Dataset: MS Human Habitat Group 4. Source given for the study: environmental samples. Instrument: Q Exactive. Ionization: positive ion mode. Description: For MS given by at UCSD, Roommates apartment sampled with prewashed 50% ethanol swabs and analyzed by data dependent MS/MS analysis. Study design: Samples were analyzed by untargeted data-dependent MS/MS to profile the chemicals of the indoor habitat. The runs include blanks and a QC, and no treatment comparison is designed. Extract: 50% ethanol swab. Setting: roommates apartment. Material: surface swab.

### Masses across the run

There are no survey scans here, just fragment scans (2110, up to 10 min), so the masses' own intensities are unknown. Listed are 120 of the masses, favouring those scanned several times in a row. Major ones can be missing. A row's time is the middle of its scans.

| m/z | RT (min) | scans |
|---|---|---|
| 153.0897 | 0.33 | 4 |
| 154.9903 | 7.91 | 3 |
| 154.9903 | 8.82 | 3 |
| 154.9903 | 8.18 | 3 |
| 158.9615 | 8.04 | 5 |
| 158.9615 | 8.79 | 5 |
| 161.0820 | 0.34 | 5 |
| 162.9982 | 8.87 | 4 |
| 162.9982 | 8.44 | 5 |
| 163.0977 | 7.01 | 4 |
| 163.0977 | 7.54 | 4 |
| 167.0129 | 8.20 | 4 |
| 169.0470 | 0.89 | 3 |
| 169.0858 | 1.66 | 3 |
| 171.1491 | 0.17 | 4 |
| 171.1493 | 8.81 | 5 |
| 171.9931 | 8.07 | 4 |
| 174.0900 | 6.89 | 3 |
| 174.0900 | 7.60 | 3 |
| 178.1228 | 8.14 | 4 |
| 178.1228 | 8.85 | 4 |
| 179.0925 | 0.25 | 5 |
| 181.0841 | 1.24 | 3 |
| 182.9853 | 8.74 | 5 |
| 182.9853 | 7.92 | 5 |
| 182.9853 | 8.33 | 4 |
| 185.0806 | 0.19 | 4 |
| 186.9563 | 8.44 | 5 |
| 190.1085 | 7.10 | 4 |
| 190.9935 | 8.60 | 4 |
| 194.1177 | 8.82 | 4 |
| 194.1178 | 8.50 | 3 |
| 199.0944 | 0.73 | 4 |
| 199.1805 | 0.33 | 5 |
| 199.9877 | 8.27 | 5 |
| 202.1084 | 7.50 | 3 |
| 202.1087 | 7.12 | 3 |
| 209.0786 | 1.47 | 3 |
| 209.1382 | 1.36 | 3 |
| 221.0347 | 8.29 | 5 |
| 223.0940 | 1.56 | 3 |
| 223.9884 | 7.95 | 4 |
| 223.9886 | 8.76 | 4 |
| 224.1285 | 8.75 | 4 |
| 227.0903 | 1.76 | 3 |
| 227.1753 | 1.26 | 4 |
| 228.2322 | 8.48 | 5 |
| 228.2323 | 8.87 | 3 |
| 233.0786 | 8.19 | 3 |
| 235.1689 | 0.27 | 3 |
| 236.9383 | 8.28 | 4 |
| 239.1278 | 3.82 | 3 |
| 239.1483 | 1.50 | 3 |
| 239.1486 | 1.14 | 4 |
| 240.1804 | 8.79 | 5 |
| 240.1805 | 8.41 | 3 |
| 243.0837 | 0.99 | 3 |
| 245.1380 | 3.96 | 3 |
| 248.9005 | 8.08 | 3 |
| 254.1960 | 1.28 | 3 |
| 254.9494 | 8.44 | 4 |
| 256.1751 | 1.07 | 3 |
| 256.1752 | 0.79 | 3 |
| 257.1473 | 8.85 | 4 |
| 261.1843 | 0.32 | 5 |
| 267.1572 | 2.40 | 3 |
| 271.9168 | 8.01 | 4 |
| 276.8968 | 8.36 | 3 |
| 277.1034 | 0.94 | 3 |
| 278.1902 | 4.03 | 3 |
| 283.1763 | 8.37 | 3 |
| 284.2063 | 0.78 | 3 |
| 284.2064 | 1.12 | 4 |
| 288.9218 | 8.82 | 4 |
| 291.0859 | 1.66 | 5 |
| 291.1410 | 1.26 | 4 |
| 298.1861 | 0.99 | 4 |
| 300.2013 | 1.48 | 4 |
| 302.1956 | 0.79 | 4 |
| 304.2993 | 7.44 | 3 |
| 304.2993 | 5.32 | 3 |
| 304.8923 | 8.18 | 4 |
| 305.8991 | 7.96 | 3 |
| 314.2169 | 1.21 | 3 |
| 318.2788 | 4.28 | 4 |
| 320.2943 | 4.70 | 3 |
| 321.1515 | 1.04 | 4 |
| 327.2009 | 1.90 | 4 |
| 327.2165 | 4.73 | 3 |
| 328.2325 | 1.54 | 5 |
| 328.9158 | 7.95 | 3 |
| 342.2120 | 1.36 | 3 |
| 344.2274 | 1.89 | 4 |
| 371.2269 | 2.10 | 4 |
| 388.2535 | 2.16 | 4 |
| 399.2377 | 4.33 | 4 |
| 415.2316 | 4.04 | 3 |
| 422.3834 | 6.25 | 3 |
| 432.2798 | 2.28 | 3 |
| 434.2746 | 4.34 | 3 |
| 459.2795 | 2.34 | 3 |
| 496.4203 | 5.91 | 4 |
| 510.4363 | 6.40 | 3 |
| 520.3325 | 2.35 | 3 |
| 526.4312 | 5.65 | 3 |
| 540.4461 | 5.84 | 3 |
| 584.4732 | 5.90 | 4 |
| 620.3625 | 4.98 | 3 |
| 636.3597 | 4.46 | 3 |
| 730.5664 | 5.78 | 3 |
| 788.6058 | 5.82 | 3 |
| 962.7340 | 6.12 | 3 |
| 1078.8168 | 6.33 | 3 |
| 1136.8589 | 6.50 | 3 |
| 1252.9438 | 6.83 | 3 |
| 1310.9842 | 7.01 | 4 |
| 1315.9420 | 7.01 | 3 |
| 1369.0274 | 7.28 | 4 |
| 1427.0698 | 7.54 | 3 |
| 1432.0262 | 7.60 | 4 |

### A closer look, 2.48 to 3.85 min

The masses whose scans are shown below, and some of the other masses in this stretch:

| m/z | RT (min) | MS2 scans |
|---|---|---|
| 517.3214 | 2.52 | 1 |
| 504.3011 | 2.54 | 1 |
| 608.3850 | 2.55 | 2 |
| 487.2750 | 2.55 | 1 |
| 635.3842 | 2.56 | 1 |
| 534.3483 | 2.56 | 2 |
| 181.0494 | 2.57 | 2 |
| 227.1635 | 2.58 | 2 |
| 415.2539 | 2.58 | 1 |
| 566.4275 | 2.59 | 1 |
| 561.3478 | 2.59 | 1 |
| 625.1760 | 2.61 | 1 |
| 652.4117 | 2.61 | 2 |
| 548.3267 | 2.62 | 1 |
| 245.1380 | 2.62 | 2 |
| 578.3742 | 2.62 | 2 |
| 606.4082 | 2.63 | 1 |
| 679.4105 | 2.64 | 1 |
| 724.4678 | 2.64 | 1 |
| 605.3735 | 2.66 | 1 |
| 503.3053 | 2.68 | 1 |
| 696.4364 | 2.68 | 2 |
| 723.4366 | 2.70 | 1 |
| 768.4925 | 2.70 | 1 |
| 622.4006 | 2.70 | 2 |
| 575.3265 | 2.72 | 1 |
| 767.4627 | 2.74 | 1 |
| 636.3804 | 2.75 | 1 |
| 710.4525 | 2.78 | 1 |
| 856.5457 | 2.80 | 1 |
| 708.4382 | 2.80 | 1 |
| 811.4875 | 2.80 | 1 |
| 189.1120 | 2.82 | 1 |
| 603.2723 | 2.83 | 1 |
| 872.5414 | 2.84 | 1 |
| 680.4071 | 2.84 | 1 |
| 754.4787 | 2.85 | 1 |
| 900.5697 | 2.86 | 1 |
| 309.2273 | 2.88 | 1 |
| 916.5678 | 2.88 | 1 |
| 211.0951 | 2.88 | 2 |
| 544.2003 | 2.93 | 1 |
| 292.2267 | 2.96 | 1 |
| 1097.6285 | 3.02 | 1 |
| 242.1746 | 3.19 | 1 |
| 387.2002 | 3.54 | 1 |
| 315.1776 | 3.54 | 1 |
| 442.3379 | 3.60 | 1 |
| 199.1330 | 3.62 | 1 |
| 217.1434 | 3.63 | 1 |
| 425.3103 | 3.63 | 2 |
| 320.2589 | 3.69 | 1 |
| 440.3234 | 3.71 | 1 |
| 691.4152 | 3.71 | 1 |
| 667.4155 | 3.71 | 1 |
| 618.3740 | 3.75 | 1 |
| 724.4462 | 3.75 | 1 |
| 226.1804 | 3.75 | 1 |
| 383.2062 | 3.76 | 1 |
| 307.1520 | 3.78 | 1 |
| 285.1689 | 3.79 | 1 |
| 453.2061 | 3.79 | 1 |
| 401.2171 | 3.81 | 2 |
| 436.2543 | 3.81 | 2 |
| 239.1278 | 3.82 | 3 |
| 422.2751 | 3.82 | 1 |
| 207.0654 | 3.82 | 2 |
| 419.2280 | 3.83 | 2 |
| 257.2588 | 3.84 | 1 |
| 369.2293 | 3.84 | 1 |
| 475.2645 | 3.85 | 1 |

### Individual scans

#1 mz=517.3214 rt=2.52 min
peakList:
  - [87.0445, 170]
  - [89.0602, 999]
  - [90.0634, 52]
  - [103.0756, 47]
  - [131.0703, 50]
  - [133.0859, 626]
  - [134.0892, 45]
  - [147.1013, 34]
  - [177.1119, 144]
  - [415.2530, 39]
Ion C23H49O12+, likely [M+H]+ of C23H48O12; structure open. Confidence 0.96.
Chance of each structure for C23H48O12 [M+H]+:
- COCCOCCOCCOCCOCCOCCOCCOCCOCCOCCOCCO 0.13
- OCCOCCOCCOCCOCCOCCCOCCOCCOCCOCCOCCO (in silico) 0.05
- CC(O)COCCOCCOCCOCCOCCOCCOCCOCCOCCOCCO 0.04
- none of these 0.78
Peaks:
- 131.0703 C6H11O3+
- 103.0756 C5H11O2+
- 89.0602 C4H9O2+
- 87.0445 C4H7O2+

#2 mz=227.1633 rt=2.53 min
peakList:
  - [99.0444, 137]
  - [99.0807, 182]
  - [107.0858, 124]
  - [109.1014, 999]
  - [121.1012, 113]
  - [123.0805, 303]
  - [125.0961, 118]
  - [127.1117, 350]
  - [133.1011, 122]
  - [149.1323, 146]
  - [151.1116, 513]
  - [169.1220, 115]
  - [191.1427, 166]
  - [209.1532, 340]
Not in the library, but it fragments like 7-methylidene-10-oxo-4-propan-2-ylundec-5-enoic acid (C=C(C=CC(CCC(=O)O)C(C)C)CCC(C)=O) offset by -26.0157 = -C2H2. So [M+H]+ of C13H22O3. The scaffold is a hypothesis.
Peaks:
- 209.1532 C13H21O2+ (H2O lost)
- 191.1427 C13H19O+ (2 H2O lost)
- 169.1220 C10H17O2+ (C3H6O lost)
- 151.1116 C10H15O+ (C3H8O2 lost)
- 149.1323 C11H17+ (C2H6O3 lost)
- 127.1117 C8H15O+ (C5H8O2 lost)
- 123.0805 C8H11O+ (C5H12O2 lost)
- 121.1012 C9H13+ (C4H10O3 lost)
- 109.1014 C8H13+ (C5H10O3 lost)
- 107.0858 C8H11+ (C5H12O3 lost)
- 99.0444 C5H7O2+ (C8H16O lost)

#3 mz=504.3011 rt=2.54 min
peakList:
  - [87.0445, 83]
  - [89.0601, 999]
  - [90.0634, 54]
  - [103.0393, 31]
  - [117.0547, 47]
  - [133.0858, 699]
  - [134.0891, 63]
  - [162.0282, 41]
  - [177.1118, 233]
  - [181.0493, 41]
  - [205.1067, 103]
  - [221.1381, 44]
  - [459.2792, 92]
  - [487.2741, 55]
Ion C21H46NO12+, likely [M+NH4]+ of C21H42O12; structure open. Confidence 0.98. Likely class: Carboxylic acids and derivatives.
Chance of each structure for C21H42O12 [M+NH4]+:
- O=C(O)CCOCCOCCOCCOCCOCCOCCOCCOCCOCCO 0.15
- COC(=O)COCCOCCOCCOCCOCCOCCOCCOCCOCCO 0.07
- none of these 0.78
Peaks:
- 487.2741 C21H43O12+ (NH3 lost)
- 459.2792 C20H43O11+ (CH3NO lost)
- 221.1381 C10H21O5+
- 205.1067 C9H17O5+
- 181.0493 C9H9O4+
- 117.0547 C5H9O3+
- 89.0601 C4H9O2+
- 87.0445 C4H7O2+

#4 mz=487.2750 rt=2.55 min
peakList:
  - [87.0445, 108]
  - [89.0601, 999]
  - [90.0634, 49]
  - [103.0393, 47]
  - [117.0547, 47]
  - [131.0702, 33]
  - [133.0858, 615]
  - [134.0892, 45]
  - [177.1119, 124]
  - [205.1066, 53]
Appears at about the same time as scan 3, and together they fit one molecule, C21H42O12, as [M+NH4]+ there and [M+H]+ here. So this ion is probably C21H43O12+.
Peaks:
- 205.1066 C9H17O5+
- 117.0547 C5H9O3+
- 103.0393 C4H7O3+
- 89.0601 C4H9O2+
- 87.0445 C4H7O2+

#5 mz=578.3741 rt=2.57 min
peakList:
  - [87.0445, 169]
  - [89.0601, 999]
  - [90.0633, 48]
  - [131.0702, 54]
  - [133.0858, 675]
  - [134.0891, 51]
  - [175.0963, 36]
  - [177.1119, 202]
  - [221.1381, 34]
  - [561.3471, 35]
Ion C25H56NO13+, likely [M+NH4]+ of C25H52O13; structure open. Confidence 1.00.
Peaks:
- 131.0702 C6H11O3+
- 89.0601 C4H9O2+
- 87.0445 C4H7O2+

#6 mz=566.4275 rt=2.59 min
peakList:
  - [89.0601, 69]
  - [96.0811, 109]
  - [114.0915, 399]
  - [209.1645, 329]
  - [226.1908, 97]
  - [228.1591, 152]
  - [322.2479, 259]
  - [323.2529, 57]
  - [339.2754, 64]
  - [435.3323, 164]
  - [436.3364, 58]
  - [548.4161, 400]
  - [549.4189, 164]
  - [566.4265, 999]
[M+H]+ of C30H55N5O5; best candidate, uncertain: O=C1CCCCCNC(=O)CCCCCNC(=O)CCCCCNC(=O)CCCCCNC(=O)CCCCCN1. Confidence 0.56.
Chance of each structure for C30H55N5O5 [M+H]+:
- O=C1CCCCCNC(=O)CCCCCNC(=O)CCCCCNC(=O)CCCCCNC(=O)CCCCCN1 0.56
- none of these 0.44
Peaks:
- 566.4265 C30H56N5O5+ precursor
- 548.4161 C30H54N5O4+ (H2O lost)
- 435.3323 C24H43N4O3+ (C6H13NO2 lost)
- 339.2754 C18H35N4O2+
- 322.2479 C18H32N3O2+
- 228.1591 C12H22NO3+
- 226.1908 C12H24N3O+
- 209.1645 C12H21N2O+
- 114.0915 C6H12NO+
- 96.0811 C6H10N+

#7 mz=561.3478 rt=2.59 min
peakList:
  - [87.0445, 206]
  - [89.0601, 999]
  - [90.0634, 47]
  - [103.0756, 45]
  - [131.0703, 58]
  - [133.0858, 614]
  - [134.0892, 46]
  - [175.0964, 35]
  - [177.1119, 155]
Comes out with scan 5, and together they fit one molecule, C25H52O13, as [M+NH4]+ there and [M+H]+ here. That would make the ion C25H53O13+.
Peaks:
- 131.0703 C6H11O3+
- 103.0756 C5H11O2+
- 89.0601 C4H9O2+
- 87.0445 C4H7O2+

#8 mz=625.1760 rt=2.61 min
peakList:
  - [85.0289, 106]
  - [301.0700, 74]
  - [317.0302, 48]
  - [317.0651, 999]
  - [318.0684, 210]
Putatively isorhamnetin-3-O-rutinoside (C28H32O16, [M+H]+): COc1cc(-c2oc3cc(O)cc(O)c3c(=O)c2OC2OC(COC3OC(C)C(O)C(O)C3O)C(O)C(O)C2O)ccc1O Could also be Isorhamnetin 3-O-neohesperidoside (COc1cc(-c2oc3cc(O)cc(O)c3c(=O)c2OC2OC(CO)C(O)C(O)C2OC2OC(C)C(O)C(O)C2O)ccc1O).
Peaks:
- 317.0651 C16H13O7+
- 85.0289 C4H5O2+

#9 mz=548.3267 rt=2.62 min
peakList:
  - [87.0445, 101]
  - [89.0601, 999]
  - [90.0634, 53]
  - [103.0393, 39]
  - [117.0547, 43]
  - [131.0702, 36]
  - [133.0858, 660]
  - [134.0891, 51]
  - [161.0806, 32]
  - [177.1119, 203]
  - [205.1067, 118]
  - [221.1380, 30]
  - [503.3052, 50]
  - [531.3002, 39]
Ion C23H50NO13+, likely [M+NH4]+ of C23H46O13; structure open. Confidence 0.99.
Chance of each structure for C23H46O13 [M+NH4]+:
- O=C(O)CCOCCOCCOCCOCCOCCOCCOCCOCCOCCOCCO 0.20
- COC(=O)COCCOCCOCCOCCOCCOCCOCCOCCOCCOCCO 0.12
- O=COCCOCCOCCOCCOCCOCCOCCOCCOCCOCCOCCO (in silico) 0.11
- none of these 0.57
Peaks:
- 503.3052 C22H47O12+ (CH3NO lost)
- 205.1067 C9H17O5+
- 117.0547 C5H9O3+
- 89.0601 C4H9O2+
- 87.0445 C4H7O2+

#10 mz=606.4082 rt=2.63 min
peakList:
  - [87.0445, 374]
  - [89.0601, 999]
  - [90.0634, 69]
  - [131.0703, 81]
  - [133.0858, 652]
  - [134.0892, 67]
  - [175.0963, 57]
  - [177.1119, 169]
Ion C27H60NO13+, likely [M+NH4]+ of C27H56O13; structure open. Confidence 0.98. Likely class: Organooxygen compounds.
Peaks:
- 175.0963 C8H15O4+
- 131.0703 C6H11O3+
- 89.0601 C4H9O2+
- 87.0445 C4H7O2+

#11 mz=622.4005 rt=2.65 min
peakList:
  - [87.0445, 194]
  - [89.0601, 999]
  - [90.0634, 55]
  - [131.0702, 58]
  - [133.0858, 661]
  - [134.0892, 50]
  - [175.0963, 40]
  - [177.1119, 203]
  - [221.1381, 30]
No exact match. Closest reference: dodecaethylene glycol, OCCOCCOCCOCCOCCOCCOCCOCCOCCOCCOCCOCCO ([M+NH4]+ 564.3590), shifted by +58.0419 (+C3H6O). Likely C27H56O14, observed as [M+NH4]+. Treat the relationship as a lead only.
Peaks:
- 221.1381 C10H21O5+
- 175.0963 C8H15O4+
- 131.0702 C6H11O3+
- 89.0601 C4H9O2+
- 87.0445 C4H7O2+

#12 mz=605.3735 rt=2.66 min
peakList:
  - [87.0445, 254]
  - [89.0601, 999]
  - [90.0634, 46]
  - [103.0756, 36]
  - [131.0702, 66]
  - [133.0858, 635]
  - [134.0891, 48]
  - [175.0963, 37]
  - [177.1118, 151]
Appears at about the same time as scan 11, and the two masses fit one molecule, C27H56O14, as [M+NH4]+ there and [M+H]+ here. [M+H]+ of C27H56O14; best candidate, uncertain: COCCOCCOCCOCCOCCOCCOCCOCCOCCOCCOCCOCCOCCO. Confidence 0.58. Likely class: Organooxygen compounds.
Chance of each structure for C27H56O14 [M+H]+:
- COCCOCCOCCOCCOCCOCCOCCOCCOCCOCCOCCOCCOCCO 0.58
- none of these 0.42
Peaks:
- 131.0702 C6H11O3+
- 89.0601 C4H9O2+
- 87.0445 C4H7O2+

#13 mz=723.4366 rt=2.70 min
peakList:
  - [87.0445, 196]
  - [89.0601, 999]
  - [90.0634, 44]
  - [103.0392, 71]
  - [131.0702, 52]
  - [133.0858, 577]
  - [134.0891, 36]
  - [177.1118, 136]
[M+H]+ of C32H66O17: HO-PEG16-OH, OCCOCCOCCOCCOCCOCCOCCOCCOCCOCCOCCOCCOCCOCCOCCOCCO. Confidence 0.95.
Chance of each structure for C32H66O17 [M+H]+:
- HO-PEG16-OH, OCCOCCOCCOCCOCCOCCOCCOCCOCCOCCOCCOCCOCCOCCOCCOCCO 0.95
- none of these 0.05
Peaks:
- 131.0702 C6H11O3+
- 103.0392 C4H7O3+
- 89.0601 C4H9O2+ (*CCOCCO)
- 87.0445 C4H7O2+

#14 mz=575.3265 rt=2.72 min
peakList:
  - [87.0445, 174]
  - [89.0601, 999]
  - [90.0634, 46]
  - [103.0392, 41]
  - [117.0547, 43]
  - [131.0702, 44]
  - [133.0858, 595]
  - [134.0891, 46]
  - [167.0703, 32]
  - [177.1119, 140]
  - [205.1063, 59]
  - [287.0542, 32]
Best ion formula, uncertain: C25H51O14+. Another ion of the same compound would help confirm this. Confidence 0.78.
Peaks:
- 205.1063 C9H17O5+
- 131.0702 C6H11O3+
- 117.0547 C5H9O3+
- 103.0392 C4H7O3+
- 89.0601 C4H9O2+
- 87.0445 C4H7O2+

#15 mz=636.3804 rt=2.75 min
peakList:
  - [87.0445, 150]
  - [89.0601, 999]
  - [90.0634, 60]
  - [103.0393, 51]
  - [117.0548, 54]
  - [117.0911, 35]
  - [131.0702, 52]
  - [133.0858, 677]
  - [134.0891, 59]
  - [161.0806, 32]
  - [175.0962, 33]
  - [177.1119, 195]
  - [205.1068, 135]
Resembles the [M+NH4]+ spectrum of HO-PEG13-OH (OCCOCCOCCOCCOCCOCCOCCOCCOCCOCCOCCOCCOCCO, m/z 608.3852); the precursor differs by +CO. So [M+NH4]+ of C27H54O15. Treat the relationship as a lead only.
Peaks:
- 205.1068 C9H17O5+
- 161.0806 C7H13O4+
- 117.0911 C6H13O2+
- 117.0548 C5H9O3+
- 89.0601 C4H9O2+
- 87.0445 C4H7O2+

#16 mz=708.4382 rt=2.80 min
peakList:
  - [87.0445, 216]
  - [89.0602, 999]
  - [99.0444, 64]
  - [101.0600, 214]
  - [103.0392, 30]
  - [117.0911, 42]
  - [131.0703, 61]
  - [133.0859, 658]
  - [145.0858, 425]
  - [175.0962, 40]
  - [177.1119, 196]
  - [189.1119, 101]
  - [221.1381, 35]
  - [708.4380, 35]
Ion C31H66NO16+, likely [M+NH4]+ of C31H62O16; structure open. Confidence 0.93.
Chance of each structure for C31H62O16 [M+NH4]+:
- OCCOCCOCCOCCOCCOCCOCCOCCOCCOCCOCCOCCOCCOCCOCC1CO1 0.11
- CCOC(=O)CCOCCOCCOCCOCCOCCOCCOCCOCCOCCOCCOCCOCCOCCO (in silico) 0.07
- none of these 0.82
Peaks:
- 708.4380 C31H66NO16+ precursor
- 189.1119 C9H17O4+
- 175.0962 C8H15O4+
- 145.0858 C7H13O3+
- 131.0703 C6H11O3+
- 117.0911 C6H13O2+
- 101.0600 C5H9O2+
- 99.0444 C5H7O2+
- 89.0602 C4H9O2+
- 87.0445 C4H7O2+

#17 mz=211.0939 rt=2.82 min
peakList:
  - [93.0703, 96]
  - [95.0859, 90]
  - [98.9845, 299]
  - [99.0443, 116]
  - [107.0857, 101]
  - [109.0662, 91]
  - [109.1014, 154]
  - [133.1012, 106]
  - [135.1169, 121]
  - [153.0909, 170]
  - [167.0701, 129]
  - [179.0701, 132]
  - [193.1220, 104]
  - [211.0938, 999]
Ion C9H16NaO4+, likely [M+Na]+ of C9H16O4; structure open. Confidence 0.91. Likely class: Fatty Acyls. Another ion of the same compound would help confirm this.
Peaks:
- 211.0938 C9H16NaO4+ precursor
- 153.0909 C9H13O2+
- 109.1014 C8H13+ (CH3NaO4 lost)
- 107.0857 C8H11+
- 99.0443 C5H7O2+ (C4H9NaO2 lost)
- 95.0859 C7H11+ (C2H5NaO4 lost)
- 93.0703 C7H9+

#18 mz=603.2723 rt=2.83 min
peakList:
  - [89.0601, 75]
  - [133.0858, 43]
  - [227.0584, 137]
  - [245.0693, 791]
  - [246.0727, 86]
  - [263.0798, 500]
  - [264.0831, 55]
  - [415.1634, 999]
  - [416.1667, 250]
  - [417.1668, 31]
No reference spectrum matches. Formula candidates: C31H43N2O8S+, score 0.09. By mass alone: 89.0601 C4H9O2+.

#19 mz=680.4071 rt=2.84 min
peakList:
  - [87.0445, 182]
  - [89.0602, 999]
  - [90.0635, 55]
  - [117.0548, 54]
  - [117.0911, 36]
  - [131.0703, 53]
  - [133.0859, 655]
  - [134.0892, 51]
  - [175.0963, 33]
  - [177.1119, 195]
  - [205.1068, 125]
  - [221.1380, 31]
Ion C29H62NO16+, likely [M+NH4]+ of C29H58O16; structure open. Confidence 0.84.
Chance of each structure for C29H58O16 [M+NH4]+:
- O=C(O)CCOCCOCCOCCOCCOCCOCCOCCOCCOCCOCCOCCOCCOCCO 0.21
- COC(=O)COCCOCCOCCOCCOCCOCCOCCOCCOCCOCCOCCOCCOCCO 0.11
- O=COCCOCCOCCOCCOCCOCCOCCOCCOCCOCCOCCOCCOCCOCCO (in silico) 0.04
- none of these 0.64
Peaks:
- 205.1068 C9H17O5+
- 131.0703 C6H11O3+
- 117.0548 C5H9O3+
- 89.0602 C4H9O2+
- 87.0445 C4H7O2+

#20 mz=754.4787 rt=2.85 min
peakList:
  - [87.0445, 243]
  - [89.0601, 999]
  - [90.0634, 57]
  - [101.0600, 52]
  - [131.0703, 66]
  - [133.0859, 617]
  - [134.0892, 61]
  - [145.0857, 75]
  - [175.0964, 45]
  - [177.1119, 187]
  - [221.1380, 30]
[M+NH4]+ of C33H68O17; a weak lead is OCCCOCCOCCOCCOCCOCCOCCOCCOCCOCCOCCOCCOCCOCCOCCOCCO or something close to it. Confidence 0.51.
Peaks:
- 175.0964 C8H15O4+
- 145.0857 C7H13O3+
- 131.0703 C6H11O3+
- 101.0600 C5H9O2+
- 89.0601 C4H9O2+
- 87.0445 C4H7O2+

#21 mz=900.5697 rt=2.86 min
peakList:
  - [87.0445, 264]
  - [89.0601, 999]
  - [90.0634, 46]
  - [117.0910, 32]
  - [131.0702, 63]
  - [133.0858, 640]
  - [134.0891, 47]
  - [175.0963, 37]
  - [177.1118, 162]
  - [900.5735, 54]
Best ion formula, uncertain: C40H86NO20+. Confidence 0.51.
Peaks:
- 900.5735 C40H86NO20+ precursor
- 131.0702 C6H11O3+
- 89.0601 C4H9O2+
- 87.0445 C4H7O2+

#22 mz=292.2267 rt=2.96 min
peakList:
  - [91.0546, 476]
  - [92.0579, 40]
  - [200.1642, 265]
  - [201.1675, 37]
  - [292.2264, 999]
Ion C18H30NO2+, likely [M]+ of C18H30NO2; structure open. Confidence 0.94.
Chance of each structure for C18H30NO2 [M]+:
- C[N+](C)(CCCCCCCCC(=O)O)Cc1ccccc1 (in silico) 0.21
- none of these 0.79
Peaks:
- 292.2264 C18H30NO2+ precursor
- 200.1642 C11H22NO2+ (C7H8 lost)
- 91.0546 C7H7+

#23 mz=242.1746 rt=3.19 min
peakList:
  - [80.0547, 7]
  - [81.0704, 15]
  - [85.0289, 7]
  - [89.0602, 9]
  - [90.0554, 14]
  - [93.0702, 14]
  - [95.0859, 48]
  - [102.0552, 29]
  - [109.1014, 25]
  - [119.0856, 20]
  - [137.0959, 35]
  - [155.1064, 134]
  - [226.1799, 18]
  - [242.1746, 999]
Composition C13H24NO3+; not identified further. Confidence 1.00.
Peaks:
- 242.1746 C13H24NO3+ precursor
- 155.1064 C9H15O2+ (C4H9NO lost)
- 137.0959 C9H13O+ (C4H11NO2 lost)
- 119.0856 C9H11+
- 109.1014 C8H13+ (C5H11NO3 lost)
- 95.0859 C7H11+ (C6H13NO3 lost)
- 93.0702 C7H9+ (C6H15NO3 lost)
- 85.0289 C4H5O2+ (C9H19NO lost)
- 81.0704 C6H9+ (C7H15NO3 lost)

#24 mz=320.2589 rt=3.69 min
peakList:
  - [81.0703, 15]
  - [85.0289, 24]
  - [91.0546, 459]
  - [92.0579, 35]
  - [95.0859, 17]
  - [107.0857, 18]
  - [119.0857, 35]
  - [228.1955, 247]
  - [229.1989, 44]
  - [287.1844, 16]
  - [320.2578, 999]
Ion C20H34NO2+, likely [M]+ of C20H34NO2; structure open. Confidence 0.93.
Chance of each structure for C20H34NO2 [M]+:
- C[N+](C)(CCCCCCCCCCC(=O)O)Cc1ccccc1 (in silico) 0.21
- none of these 0.79
Peaks:
- 320.2578 C20H34NO2+ precursor
- 228.1955 C13H26NO2+ (C7H8 lost)
- 119.0857 C9H11+
- 91.0546 C7H7+
- 85.0289 C4H5O2+

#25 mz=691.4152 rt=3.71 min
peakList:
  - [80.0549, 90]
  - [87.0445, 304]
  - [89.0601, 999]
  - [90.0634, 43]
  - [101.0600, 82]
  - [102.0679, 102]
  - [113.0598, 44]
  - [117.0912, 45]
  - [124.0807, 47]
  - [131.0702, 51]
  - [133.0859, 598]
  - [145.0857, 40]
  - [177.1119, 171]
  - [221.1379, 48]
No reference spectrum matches. Formula candidates: C37H59N2O10+, score 0.25. By mass alone: 131.0702 C6H11O3+, 101.0600 C5H9O2+, 89.0601 C4H9O2+, 87.0445 C4H7O2+. Often a marker: 89.0601 (polyethylene glycol unit); isomers are possible.

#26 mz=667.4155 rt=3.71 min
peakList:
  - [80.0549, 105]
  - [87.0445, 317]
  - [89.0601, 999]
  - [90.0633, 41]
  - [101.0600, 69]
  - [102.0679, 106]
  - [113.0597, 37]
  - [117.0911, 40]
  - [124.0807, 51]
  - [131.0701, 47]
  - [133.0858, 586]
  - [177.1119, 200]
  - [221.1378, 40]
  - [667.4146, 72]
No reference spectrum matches. Formula candidates: C35H59N2O10+, score 0.13. By mass alone: 101.0600 C5H9O2+, 89.0601 C4H9O2+, 87.0445 C4H7O2+. Often a marker: 89.0601 (polyethylene glycol unit); isomers are possible.

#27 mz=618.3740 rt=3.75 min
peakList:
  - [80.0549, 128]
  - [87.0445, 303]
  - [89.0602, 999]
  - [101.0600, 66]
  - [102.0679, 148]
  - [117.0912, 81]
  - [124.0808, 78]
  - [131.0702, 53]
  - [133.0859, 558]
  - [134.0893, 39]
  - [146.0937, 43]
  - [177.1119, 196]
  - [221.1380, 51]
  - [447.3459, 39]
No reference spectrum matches. Formula candidates: C33H52N3O8+, score 0.22. By mass alone: 131.0702 C6H11O3+, 117.0912 C6H13O2+, 101.0600 C5H9O2+, 89.0602 C4H9O2+, 87.0445 C4H7O2+. Often a marker: 89.0602 (polyethylene glycol unit); isomers are possible.

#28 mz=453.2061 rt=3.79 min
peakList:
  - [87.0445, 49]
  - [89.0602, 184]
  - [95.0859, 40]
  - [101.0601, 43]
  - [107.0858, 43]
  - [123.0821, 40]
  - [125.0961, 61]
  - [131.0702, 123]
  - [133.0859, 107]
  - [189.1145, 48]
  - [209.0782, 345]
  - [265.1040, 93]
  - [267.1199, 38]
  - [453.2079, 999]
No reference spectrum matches. No confident formula. By mass alone: 131.0702 C6H11O3+, 125.0961 C8H13O+, 107.0858 C8H11+, 101.0601 C5H9O2+, 95.0859 C7H11+, 89.0602 C4H9O2+, 87.0445 C4H7O2+. Often a marker: 89.0602 (polyethylene glycol unit); isomers are possible.

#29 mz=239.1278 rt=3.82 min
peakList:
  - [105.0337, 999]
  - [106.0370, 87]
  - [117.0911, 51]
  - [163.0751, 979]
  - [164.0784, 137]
Ion C13H19O4+, likely [M+H]+ of C13H18O4; structure open. Confidence 0.97.
Peaks:
- 163.0751 C10H11O2+ (C3H8O2 lost)
- 117.0911 C6H13O2+ (C7H6O2 lost)
- 105.0337 C7H5O+ (C6H14O3 lost)

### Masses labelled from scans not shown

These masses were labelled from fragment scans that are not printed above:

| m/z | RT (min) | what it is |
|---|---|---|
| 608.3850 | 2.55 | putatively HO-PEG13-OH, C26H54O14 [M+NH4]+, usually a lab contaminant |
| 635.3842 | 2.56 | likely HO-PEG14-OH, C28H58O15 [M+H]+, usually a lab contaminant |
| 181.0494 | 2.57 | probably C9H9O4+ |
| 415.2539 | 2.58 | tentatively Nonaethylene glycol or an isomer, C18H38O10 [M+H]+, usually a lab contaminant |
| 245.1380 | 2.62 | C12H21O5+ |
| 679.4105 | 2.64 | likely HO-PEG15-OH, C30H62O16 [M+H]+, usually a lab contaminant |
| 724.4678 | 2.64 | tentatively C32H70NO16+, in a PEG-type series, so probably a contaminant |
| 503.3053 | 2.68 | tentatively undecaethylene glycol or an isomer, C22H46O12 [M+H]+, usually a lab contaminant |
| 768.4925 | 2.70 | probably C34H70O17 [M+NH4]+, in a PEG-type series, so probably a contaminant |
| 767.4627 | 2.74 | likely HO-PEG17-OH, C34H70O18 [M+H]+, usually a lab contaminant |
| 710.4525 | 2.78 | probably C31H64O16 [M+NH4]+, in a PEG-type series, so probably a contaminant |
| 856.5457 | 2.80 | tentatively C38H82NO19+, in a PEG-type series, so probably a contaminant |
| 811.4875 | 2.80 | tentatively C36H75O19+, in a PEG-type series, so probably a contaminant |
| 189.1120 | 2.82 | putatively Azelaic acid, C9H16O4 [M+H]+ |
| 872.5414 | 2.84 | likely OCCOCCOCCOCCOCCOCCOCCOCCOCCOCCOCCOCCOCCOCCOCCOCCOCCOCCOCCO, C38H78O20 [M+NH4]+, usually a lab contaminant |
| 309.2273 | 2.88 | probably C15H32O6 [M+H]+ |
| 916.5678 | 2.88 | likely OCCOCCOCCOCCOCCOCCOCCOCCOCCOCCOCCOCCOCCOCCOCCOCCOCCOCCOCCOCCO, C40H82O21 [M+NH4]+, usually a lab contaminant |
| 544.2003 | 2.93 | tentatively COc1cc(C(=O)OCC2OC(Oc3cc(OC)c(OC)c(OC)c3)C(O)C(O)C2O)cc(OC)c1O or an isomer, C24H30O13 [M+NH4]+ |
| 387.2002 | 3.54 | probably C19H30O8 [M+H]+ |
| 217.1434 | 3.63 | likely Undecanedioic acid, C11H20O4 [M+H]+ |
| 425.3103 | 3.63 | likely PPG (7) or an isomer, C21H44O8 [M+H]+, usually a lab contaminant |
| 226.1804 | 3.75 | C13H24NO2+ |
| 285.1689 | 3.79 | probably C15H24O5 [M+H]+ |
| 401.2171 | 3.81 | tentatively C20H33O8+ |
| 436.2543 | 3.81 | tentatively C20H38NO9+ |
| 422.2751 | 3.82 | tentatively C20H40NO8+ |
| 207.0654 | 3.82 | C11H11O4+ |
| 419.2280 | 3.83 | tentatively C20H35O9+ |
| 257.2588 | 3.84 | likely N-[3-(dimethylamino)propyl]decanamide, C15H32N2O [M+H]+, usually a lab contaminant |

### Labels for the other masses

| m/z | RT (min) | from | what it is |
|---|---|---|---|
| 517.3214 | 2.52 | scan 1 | probably C23H48O12 [M+H]+, in a PEG-type series, so probably a contaminant |
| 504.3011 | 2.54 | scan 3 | probably C21H42O12 [M+NH4]+ |
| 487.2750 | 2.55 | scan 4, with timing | probably [M+H]+ of the molecule that gives 504.3011 (C21H42O12) |
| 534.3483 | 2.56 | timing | probably [M+NH4]+ of the molecule that gives 517.3214 (C23H48O12), in a PEG-type series, so probably a contaminant |
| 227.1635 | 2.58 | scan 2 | probably C13H22O3 [M+H]+ |
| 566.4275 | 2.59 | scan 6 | tentatively O=C1CCCCCNC(=O)CCCCCNC(=O)CCCCCNC(=O)CCCCCNC(=O)CCCCCN1, C30H55N5O5 [M+H]+, usually a lab contaminant |
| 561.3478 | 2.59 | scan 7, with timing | probably [M+H]+ of the molecule that gives 578.3742 (C25H52O13), in a PEG-type series, so probably a contaminant |
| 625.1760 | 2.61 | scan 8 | putatively isorhamnetin-3-O-rutinoside or an isomer, C28H32O16 [M+H]+ |
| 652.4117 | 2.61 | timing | probably [M+NH4]+ of the molecule that gives 635.3842 (likely HO-PEG14-OH), usually a lab contaminant |
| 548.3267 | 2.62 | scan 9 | probably C23H46O13 [M+NH4]+ |
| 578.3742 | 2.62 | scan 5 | probably C25H52O13 [M+NH4]+, in a PEG-type series, so probably a contaminant |
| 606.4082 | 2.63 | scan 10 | probably C27H56O13 [M+NH4]+ |
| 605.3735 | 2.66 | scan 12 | tentatively COCCOCCOCCOCCOCCOCCOCCOCCOCCOCCOCCOCCOCCO, C27H56O14 [M+H]+, usually a lab contaminant |
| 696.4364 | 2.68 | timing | probably [M+NH4]+ of the molecule that gives 679.4105 (likely HO-PEG15-OH), usually a lab contaminant |
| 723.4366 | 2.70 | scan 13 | HO-PEG16-OH, C32H66O17 [M+H]+, usually a lab contaminant |
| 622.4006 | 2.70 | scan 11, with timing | probably [M+NH4]+ of the molecule that gives 605.3735 (tentatively COCCOCCOCCOCCOCCOCCOCCOCCOCCOCCOCCOCCOCCO), usually a lab contaminant |
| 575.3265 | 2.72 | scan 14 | tentatively C25H51O14+ |
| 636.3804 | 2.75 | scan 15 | probably C27H54O15 [M+NH4]+ |
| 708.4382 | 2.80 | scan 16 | probably C31H62O16 [M+NH4]+ |
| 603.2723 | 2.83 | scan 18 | not assigned |
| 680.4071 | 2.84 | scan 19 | probably C29H58O16 [M+NH4]+ |
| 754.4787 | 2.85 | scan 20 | tentatively OCCCOCCOCCOCCOCCOCCOCCOCCOCCOCCOCCOCCOCCOCCOCCOCCO or an isomer, C33H68O17 [M+NH4]+, usually a lab contaminant |
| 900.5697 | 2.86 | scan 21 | tentatively C40H86NO20+, in a PEG-type series, so probably a contaminant |
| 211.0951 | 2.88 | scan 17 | probably C9H16O4 [M+Na]+ |
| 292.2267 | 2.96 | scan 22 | probably C18H30NO2 [M]+ |
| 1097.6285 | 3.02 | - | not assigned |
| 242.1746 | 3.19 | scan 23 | C13H24NO3+ |
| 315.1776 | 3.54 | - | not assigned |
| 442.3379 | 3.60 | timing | probably [M+NH4]+ of the molecule that gives 425.3103 (likely PPG (7) or an isomer), usually a lab contaminant |
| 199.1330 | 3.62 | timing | probably [M+H-H2O]+ of the molecule that gives 217.1434 (likely Undecanedioic acid) |
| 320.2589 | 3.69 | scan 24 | probably C20H34NO2 [M]+ |
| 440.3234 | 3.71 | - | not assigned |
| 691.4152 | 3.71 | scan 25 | not assigned |
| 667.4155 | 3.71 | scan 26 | not assigned |
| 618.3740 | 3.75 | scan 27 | not assigned |
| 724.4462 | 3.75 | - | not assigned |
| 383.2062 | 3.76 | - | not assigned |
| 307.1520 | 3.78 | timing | probably [M+Na]+ of the molecule that gives 285.1689 (C15H24O5) |
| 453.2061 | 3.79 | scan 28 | not assigned |
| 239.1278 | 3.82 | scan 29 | probably C13H18O4 [M+H]+ |
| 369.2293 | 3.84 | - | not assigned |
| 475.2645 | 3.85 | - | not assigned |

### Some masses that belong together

- At 2.52 min, 2 masses probably come from one molecule, C23H48O12, in a PEG-type series, so probably a contaminant: 517.3214 [M+H]+ and 534.3483 [M+NH4]+.
- At 2.54 min, 2 masses probably come from one molecule, C21H42O12: 504.3011 [M+NH4]+ and 487.2750 [M+H]+.
- At 2.56 min, 2 masses probably come from one molecule, likely HO-PEG14-OH (C28H58O15), usually a lab contaminant: 635.3842 [M+H]+ and 652.4117 [M+NH4]+.
- At 2.62 min, 2 masses probably come from one molecule, C25H52O13, in a PEG-type series, so probably a contaminant: 578.3742 [M+NH4]+ and 561.3478 [M+H]+.
- At 2.64 min, 2 masses probably come from one molecule, likely HO-PEG15-OH (C30H62O16), usually a lab contaminant: 679.4105 [M+H]+ and 696.4364 [M+NH4]+.
- At 2.66 min, 2 masses probably come from one molecule, tentatively COCCOCCOCCOCCOCCOCCOCCOCCOCCOCCOCCOCCOCCO (C27H56O14), usually a lab contaminant: 605.3735 [M+H]+ and 622.4006 [M+NH4]+.
- At 3.63 min, 2 masses probably come from one molecule, likely Undecanedioic acid (C11H20O4): 217.1434 [M+H]+ and 199.1330 [M+H-H2O]+.
- At 3.63 min, 2 masses probably come from one molecule, likely PPG (7) or an isomer (C21H44O8), usually a lab contaminant: 425.3103 [M+H]+ and 442.3379 [M+NH4]+.
- At 3.79 min, 2 masses probably come from one molecule, C15H24O5: 285.1689 [M+H]+ and 307.1520 [M+Na]+.